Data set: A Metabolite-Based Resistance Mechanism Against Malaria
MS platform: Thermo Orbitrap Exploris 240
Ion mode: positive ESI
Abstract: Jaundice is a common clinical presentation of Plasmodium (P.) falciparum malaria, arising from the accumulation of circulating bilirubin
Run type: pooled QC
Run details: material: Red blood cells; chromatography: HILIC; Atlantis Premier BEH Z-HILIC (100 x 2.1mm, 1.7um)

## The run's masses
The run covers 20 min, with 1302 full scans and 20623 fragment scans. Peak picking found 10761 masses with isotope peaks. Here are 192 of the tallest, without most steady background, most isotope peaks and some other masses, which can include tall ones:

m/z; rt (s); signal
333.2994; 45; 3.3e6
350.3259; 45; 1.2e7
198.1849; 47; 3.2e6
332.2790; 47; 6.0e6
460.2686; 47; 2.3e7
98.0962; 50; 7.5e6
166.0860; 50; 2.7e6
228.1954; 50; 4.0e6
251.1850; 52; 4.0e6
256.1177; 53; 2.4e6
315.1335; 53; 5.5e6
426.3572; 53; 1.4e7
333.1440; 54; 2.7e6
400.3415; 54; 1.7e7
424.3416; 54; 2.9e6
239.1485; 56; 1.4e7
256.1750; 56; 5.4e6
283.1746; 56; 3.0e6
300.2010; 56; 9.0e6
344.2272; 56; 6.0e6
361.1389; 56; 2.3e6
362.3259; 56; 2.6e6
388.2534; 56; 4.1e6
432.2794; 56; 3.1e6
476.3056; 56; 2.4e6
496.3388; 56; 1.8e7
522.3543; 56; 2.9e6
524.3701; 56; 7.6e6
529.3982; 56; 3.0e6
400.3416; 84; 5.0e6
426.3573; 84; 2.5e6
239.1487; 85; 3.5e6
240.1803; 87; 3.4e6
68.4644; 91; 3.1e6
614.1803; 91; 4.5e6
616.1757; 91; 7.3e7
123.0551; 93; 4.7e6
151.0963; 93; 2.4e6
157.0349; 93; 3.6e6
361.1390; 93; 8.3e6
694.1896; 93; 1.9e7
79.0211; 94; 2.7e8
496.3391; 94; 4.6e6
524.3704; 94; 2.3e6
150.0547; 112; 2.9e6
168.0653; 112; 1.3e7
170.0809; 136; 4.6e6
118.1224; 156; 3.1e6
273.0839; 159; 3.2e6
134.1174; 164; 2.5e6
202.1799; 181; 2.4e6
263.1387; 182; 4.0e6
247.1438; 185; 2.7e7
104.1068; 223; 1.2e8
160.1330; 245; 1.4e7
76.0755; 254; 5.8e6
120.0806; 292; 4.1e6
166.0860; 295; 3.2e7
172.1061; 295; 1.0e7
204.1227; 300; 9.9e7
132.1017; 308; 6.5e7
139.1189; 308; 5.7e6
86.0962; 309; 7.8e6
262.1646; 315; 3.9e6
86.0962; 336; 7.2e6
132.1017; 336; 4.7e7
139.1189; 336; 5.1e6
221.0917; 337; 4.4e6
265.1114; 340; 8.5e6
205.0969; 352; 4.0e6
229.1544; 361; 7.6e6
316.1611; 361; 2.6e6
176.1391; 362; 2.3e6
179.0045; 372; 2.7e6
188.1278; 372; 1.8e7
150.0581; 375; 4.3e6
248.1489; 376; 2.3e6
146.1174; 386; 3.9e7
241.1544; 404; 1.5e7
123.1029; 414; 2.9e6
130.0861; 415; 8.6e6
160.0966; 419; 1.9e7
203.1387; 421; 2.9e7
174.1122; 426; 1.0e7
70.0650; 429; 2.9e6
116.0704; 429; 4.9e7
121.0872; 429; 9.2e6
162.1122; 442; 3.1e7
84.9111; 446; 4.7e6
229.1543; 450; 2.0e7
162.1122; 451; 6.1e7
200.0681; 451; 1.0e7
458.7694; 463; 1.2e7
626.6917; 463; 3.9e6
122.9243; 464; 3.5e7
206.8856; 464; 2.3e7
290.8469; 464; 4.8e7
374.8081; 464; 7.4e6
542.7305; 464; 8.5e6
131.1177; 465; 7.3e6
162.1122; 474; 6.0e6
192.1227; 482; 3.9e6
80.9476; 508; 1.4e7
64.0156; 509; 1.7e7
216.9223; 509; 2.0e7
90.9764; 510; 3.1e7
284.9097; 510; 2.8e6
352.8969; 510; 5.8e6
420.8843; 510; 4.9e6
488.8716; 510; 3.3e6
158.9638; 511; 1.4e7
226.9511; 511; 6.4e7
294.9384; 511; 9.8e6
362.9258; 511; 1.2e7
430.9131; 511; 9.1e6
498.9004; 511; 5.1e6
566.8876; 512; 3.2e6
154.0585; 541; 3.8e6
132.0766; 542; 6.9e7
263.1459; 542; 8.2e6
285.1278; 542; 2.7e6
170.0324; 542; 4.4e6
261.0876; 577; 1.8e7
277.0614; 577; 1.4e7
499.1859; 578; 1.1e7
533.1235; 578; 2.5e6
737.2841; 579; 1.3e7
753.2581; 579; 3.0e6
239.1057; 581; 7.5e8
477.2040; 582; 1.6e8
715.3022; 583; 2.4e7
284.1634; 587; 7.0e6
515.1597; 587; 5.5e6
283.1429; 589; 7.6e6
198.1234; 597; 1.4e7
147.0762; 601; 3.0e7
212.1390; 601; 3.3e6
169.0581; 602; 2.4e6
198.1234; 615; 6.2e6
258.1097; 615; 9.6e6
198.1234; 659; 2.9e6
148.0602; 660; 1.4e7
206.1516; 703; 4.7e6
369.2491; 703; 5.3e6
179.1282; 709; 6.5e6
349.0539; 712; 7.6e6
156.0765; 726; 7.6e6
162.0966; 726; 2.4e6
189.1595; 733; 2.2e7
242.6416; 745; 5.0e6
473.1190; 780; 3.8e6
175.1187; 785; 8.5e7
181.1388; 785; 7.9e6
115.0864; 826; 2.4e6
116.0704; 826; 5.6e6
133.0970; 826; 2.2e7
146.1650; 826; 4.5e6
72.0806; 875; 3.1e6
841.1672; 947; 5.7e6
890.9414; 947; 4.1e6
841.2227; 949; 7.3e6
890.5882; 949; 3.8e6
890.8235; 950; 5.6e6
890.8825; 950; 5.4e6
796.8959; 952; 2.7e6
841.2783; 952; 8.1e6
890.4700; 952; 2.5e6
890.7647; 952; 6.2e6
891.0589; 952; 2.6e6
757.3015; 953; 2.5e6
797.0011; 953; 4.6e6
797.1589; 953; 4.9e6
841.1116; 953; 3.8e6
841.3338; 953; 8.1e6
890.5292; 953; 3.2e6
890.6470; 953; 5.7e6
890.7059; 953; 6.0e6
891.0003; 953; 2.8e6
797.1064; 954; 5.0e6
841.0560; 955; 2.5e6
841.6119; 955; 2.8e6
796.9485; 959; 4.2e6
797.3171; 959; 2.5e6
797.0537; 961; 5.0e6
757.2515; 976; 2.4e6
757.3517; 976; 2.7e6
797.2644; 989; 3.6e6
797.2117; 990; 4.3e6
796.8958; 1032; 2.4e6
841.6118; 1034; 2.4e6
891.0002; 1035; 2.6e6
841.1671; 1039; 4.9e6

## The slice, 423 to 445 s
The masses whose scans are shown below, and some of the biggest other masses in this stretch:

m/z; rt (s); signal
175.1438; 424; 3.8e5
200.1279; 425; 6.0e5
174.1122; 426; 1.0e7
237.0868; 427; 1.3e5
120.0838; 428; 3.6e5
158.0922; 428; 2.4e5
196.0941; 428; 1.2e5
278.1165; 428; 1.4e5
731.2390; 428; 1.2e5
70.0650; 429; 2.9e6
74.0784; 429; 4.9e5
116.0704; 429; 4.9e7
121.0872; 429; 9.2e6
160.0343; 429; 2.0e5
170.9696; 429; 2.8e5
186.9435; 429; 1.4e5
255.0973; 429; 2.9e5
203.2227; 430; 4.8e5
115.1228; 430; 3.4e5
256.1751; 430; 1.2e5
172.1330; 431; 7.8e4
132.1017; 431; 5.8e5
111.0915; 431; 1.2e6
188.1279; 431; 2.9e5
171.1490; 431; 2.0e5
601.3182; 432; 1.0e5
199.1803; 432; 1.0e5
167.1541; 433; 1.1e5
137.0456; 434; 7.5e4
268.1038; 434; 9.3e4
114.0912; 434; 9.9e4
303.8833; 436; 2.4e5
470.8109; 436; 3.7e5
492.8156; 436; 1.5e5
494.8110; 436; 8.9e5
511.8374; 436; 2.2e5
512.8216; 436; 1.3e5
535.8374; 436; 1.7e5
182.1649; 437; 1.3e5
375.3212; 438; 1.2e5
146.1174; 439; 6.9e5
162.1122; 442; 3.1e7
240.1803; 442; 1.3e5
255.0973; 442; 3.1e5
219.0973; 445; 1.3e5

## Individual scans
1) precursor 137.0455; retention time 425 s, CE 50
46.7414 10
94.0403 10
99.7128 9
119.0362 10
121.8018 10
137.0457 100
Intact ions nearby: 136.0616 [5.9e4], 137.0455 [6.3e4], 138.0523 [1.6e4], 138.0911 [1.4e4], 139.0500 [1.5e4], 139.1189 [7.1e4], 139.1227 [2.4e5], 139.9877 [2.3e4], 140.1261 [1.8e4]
Precursor loses H2O to 119.0362, HNCO to 94.0403. Ion formula C5H5N4O+; adduct and structure open. This scan alone may not settle the call.

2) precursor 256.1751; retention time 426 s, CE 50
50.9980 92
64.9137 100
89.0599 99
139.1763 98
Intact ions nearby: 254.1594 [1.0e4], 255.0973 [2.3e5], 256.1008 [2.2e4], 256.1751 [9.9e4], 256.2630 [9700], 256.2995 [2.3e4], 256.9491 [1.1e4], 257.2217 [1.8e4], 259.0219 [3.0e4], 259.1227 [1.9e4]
Ion formula C10H26NO6+; adduct and structure open. Another ion of the same compound would help confirm this. Some main peaks are unassigned, so the spectrum may be mixed.

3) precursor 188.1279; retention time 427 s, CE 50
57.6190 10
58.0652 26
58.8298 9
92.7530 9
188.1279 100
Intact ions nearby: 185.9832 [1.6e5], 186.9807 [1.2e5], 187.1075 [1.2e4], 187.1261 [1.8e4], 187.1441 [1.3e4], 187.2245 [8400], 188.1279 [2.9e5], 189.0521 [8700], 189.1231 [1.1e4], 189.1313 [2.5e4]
Ion formula C9H18NO3+; adduct and structure open. This scan alone may not settle the call.

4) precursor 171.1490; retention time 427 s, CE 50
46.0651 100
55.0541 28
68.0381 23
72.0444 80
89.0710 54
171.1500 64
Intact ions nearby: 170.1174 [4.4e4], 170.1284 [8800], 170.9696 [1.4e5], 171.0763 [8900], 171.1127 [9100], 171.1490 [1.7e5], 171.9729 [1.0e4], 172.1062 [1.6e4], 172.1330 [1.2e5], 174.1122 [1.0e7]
Fragments: 89.0710 C3H9N2O+, 72.0444 C3H6NO+, 55.0541 C4H7+, 46.0651 C2H8N+. Likely formula C9H18N2O ([M+H]+, ion C9H19N2O+). Class: Organic carbonic acids and derivatives.
Chance of each structure for C9H18N2O [M+H]+:
  0.31 3-Cyclohexyl-1,1-dimethylurea, CN(C)C(=O)NC1CCCCC1
  0.69 not listed

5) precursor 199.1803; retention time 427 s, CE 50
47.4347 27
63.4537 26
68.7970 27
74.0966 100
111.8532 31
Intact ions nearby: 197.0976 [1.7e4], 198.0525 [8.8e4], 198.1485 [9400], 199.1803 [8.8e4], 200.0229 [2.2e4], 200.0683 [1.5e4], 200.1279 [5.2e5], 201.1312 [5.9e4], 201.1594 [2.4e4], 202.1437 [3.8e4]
Ion formula C11H23N2O+; adduct and structure open. This scan alone may not settle the call. Some main peaks are unassigned, so the spectrum may be mixed.

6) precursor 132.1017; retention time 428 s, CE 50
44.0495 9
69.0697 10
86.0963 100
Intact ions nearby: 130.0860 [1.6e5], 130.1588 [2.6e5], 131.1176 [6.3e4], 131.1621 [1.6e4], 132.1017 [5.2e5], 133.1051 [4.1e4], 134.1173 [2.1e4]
Precursor loses CH2O2 to 86.0963. Peaks explained: 86.0963 C5H12N+, 69.0697 C5H9+. Likely Leucine, CC(C)CC(N)C(=O)O or a close isomer (C6H13NO2, [M+H]+). Class: Carboxylic acids and derivatives.

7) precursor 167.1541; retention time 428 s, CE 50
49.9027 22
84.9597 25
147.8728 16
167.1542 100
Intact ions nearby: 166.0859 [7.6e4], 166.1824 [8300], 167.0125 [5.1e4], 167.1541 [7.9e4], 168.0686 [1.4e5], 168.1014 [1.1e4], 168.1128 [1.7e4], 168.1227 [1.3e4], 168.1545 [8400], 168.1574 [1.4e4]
Best ion formula, uncertain: C10H19N2+.

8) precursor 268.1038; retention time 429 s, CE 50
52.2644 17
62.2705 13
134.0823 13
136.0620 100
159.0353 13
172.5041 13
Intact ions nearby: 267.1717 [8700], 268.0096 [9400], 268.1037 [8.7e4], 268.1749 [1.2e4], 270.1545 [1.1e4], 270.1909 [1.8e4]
Precursor loses C5H8O4 to 136.0620. Likely formula C10H13N5O4 ([M+H]+, ion C10H14N5O4+).
Chance of each structure for C10H13N5O4 [M+H]+:
  0.15 2-(hydroxymethyl)-5-(2-imino-1H-purin-9-yl)oxolane-3,4-diol, N=c1nc2c(c[nH]1)ncn2C1OC(CO)C(O)C1O
  0.05 Adenosine, Nc1ncnc2c1ncn2C1OC(CO)C(O)C1O
  0.05 2-(6-aminopurin-9-yl)oxane-3,4,5-triol, Nc1ncnc2c1ncn2C1OCC(O)C(O)C1O
  0.75 not listed

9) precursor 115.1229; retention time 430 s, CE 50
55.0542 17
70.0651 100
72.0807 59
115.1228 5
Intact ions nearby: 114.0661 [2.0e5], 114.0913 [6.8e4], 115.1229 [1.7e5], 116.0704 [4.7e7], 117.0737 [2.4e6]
Fragments: 72.0807 C4H10N+, 70.0651 C4H8N+, 55.0542 C4H7+. Likely formula C6H14N2 ([M+H]+, ion C6H15N2+). Class: Organonitrogen compounds.

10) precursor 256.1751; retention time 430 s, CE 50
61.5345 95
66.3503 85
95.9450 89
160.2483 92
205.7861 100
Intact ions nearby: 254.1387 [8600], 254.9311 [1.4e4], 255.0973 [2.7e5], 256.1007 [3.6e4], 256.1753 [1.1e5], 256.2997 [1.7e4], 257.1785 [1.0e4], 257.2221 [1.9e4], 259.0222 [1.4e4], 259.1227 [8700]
Ion formula C10H26NO6+; adduct and structure open. Another ion of the same compound would help confirm this. Some main peaks are unassigned, so the spectrum may be mixed.

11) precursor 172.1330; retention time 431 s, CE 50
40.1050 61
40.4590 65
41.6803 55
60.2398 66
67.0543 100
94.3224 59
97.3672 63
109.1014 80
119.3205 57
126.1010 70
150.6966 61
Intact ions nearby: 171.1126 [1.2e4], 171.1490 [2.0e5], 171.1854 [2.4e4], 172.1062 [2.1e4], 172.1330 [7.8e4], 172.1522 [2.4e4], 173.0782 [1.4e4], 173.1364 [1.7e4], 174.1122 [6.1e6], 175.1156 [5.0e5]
Ion formula C9H18NO2+; adduct and structure open. Some main peaks are unassigned, so the spectrum may be mixed.

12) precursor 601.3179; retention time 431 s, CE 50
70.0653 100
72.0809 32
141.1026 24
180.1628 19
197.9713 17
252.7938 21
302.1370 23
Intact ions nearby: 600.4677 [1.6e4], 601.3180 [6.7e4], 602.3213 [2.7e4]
Ion formula C26H45N6O10+; adduct and structure open. This scan alone may not settle the call.

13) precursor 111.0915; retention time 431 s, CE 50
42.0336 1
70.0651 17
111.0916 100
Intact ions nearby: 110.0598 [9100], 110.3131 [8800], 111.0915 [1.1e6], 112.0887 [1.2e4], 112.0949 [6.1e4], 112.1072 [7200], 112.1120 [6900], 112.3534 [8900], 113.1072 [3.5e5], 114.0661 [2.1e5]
Ion formula C6H11N2+; adduct and structure open.

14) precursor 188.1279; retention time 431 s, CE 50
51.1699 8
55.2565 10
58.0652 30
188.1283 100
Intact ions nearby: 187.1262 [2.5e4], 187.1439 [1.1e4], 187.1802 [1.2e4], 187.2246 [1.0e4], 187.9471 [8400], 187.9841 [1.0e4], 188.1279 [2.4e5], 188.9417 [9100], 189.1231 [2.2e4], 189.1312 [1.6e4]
Likely formula C9H17NO3 ([M+H]+, ion C9H18NO3+). This scan alone may not settle the call.

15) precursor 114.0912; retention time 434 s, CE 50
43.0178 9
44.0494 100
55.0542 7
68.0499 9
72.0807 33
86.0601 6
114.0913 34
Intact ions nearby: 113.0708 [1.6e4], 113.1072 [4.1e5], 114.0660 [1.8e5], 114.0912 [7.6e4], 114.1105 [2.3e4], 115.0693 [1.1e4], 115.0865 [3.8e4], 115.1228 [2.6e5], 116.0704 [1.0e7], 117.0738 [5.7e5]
Ion formula C6H12NO+; adduct and structure open.

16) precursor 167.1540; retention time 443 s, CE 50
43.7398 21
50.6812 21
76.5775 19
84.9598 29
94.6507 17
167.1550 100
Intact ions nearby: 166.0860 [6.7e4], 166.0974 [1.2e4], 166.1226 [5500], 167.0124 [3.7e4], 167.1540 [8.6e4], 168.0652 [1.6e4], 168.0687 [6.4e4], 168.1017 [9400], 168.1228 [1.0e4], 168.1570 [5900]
Ion formula C10H19N2+; adduct and structure open. Another ion of the same compound would help confirm this. Some main peaks are unassigned, so the spectrum may be mixed.

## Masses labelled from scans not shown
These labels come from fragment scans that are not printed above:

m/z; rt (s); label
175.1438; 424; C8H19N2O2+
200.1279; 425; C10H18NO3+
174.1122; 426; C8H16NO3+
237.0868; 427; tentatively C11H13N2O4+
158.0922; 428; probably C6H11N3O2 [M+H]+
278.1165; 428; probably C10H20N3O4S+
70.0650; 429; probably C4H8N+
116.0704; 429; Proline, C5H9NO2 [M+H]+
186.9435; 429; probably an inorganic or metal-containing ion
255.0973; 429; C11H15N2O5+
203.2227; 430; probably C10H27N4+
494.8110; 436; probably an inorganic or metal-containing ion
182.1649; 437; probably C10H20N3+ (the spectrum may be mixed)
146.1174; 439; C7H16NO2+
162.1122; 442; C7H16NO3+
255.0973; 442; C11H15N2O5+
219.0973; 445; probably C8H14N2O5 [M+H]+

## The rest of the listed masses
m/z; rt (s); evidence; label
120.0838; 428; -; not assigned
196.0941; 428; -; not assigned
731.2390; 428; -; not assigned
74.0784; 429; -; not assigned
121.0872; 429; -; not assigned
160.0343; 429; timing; probably [M+2Na-H]+ of the molecule that gives 116.0704 (Proline)
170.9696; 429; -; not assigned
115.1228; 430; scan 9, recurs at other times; probably C6H14N2 [M+H]+ (perhaps background, or a peak's tail)
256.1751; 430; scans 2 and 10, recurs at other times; probably C10H26NO6+ (the spectrum may be mixed) (perhaps background, or a peak's tail)
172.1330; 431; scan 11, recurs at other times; probably C9H18NO2+ (the spectrum may be mixed) (perhaps background, or a peak's tail)
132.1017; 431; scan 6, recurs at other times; likely Leucine or an isomer, C6H13NO2 [M+H]+ (perhaps background, or a peak's tail)
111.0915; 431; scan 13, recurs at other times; C6H11N2+ (perhaps background, or a peak's tail)
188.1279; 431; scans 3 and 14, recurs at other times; probably C9H17NO3 [M+H]+ (perhaps background, or a peak's tail)
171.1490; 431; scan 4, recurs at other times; probably C9H18N2O [M+H]+ (perhaps background, or a peak's tail)
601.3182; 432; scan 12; probably C26H45N6O10+
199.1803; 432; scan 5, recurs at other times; probably C11H23N2O+ (the spectrum may be mixed) (perhaps background, or a peak's tail)
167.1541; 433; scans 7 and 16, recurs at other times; tentatively C10H19N2+ (perhaps background, or a peak's tail)
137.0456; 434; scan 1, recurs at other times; probably C5H5N4O+ (perhaps background, or a peak's tail)
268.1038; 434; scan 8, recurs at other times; probably C10H13N5O4 [M+H]+ (perhaps background, or a peak's tail)
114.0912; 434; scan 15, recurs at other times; C6H12NO+ (perhaps background, or a peak's tail)
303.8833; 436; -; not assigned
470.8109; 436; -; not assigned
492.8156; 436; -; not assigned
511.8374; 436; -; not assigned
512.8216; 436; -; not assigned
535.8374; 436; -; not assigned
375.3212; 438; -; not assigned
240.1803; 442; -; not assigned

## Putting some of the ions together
- At 429 s, 2 masses probably come from one molecule, Proline (C5H9NO2): 116.0704 [M+H]+ and 160.0343 [M+2Na-H]+.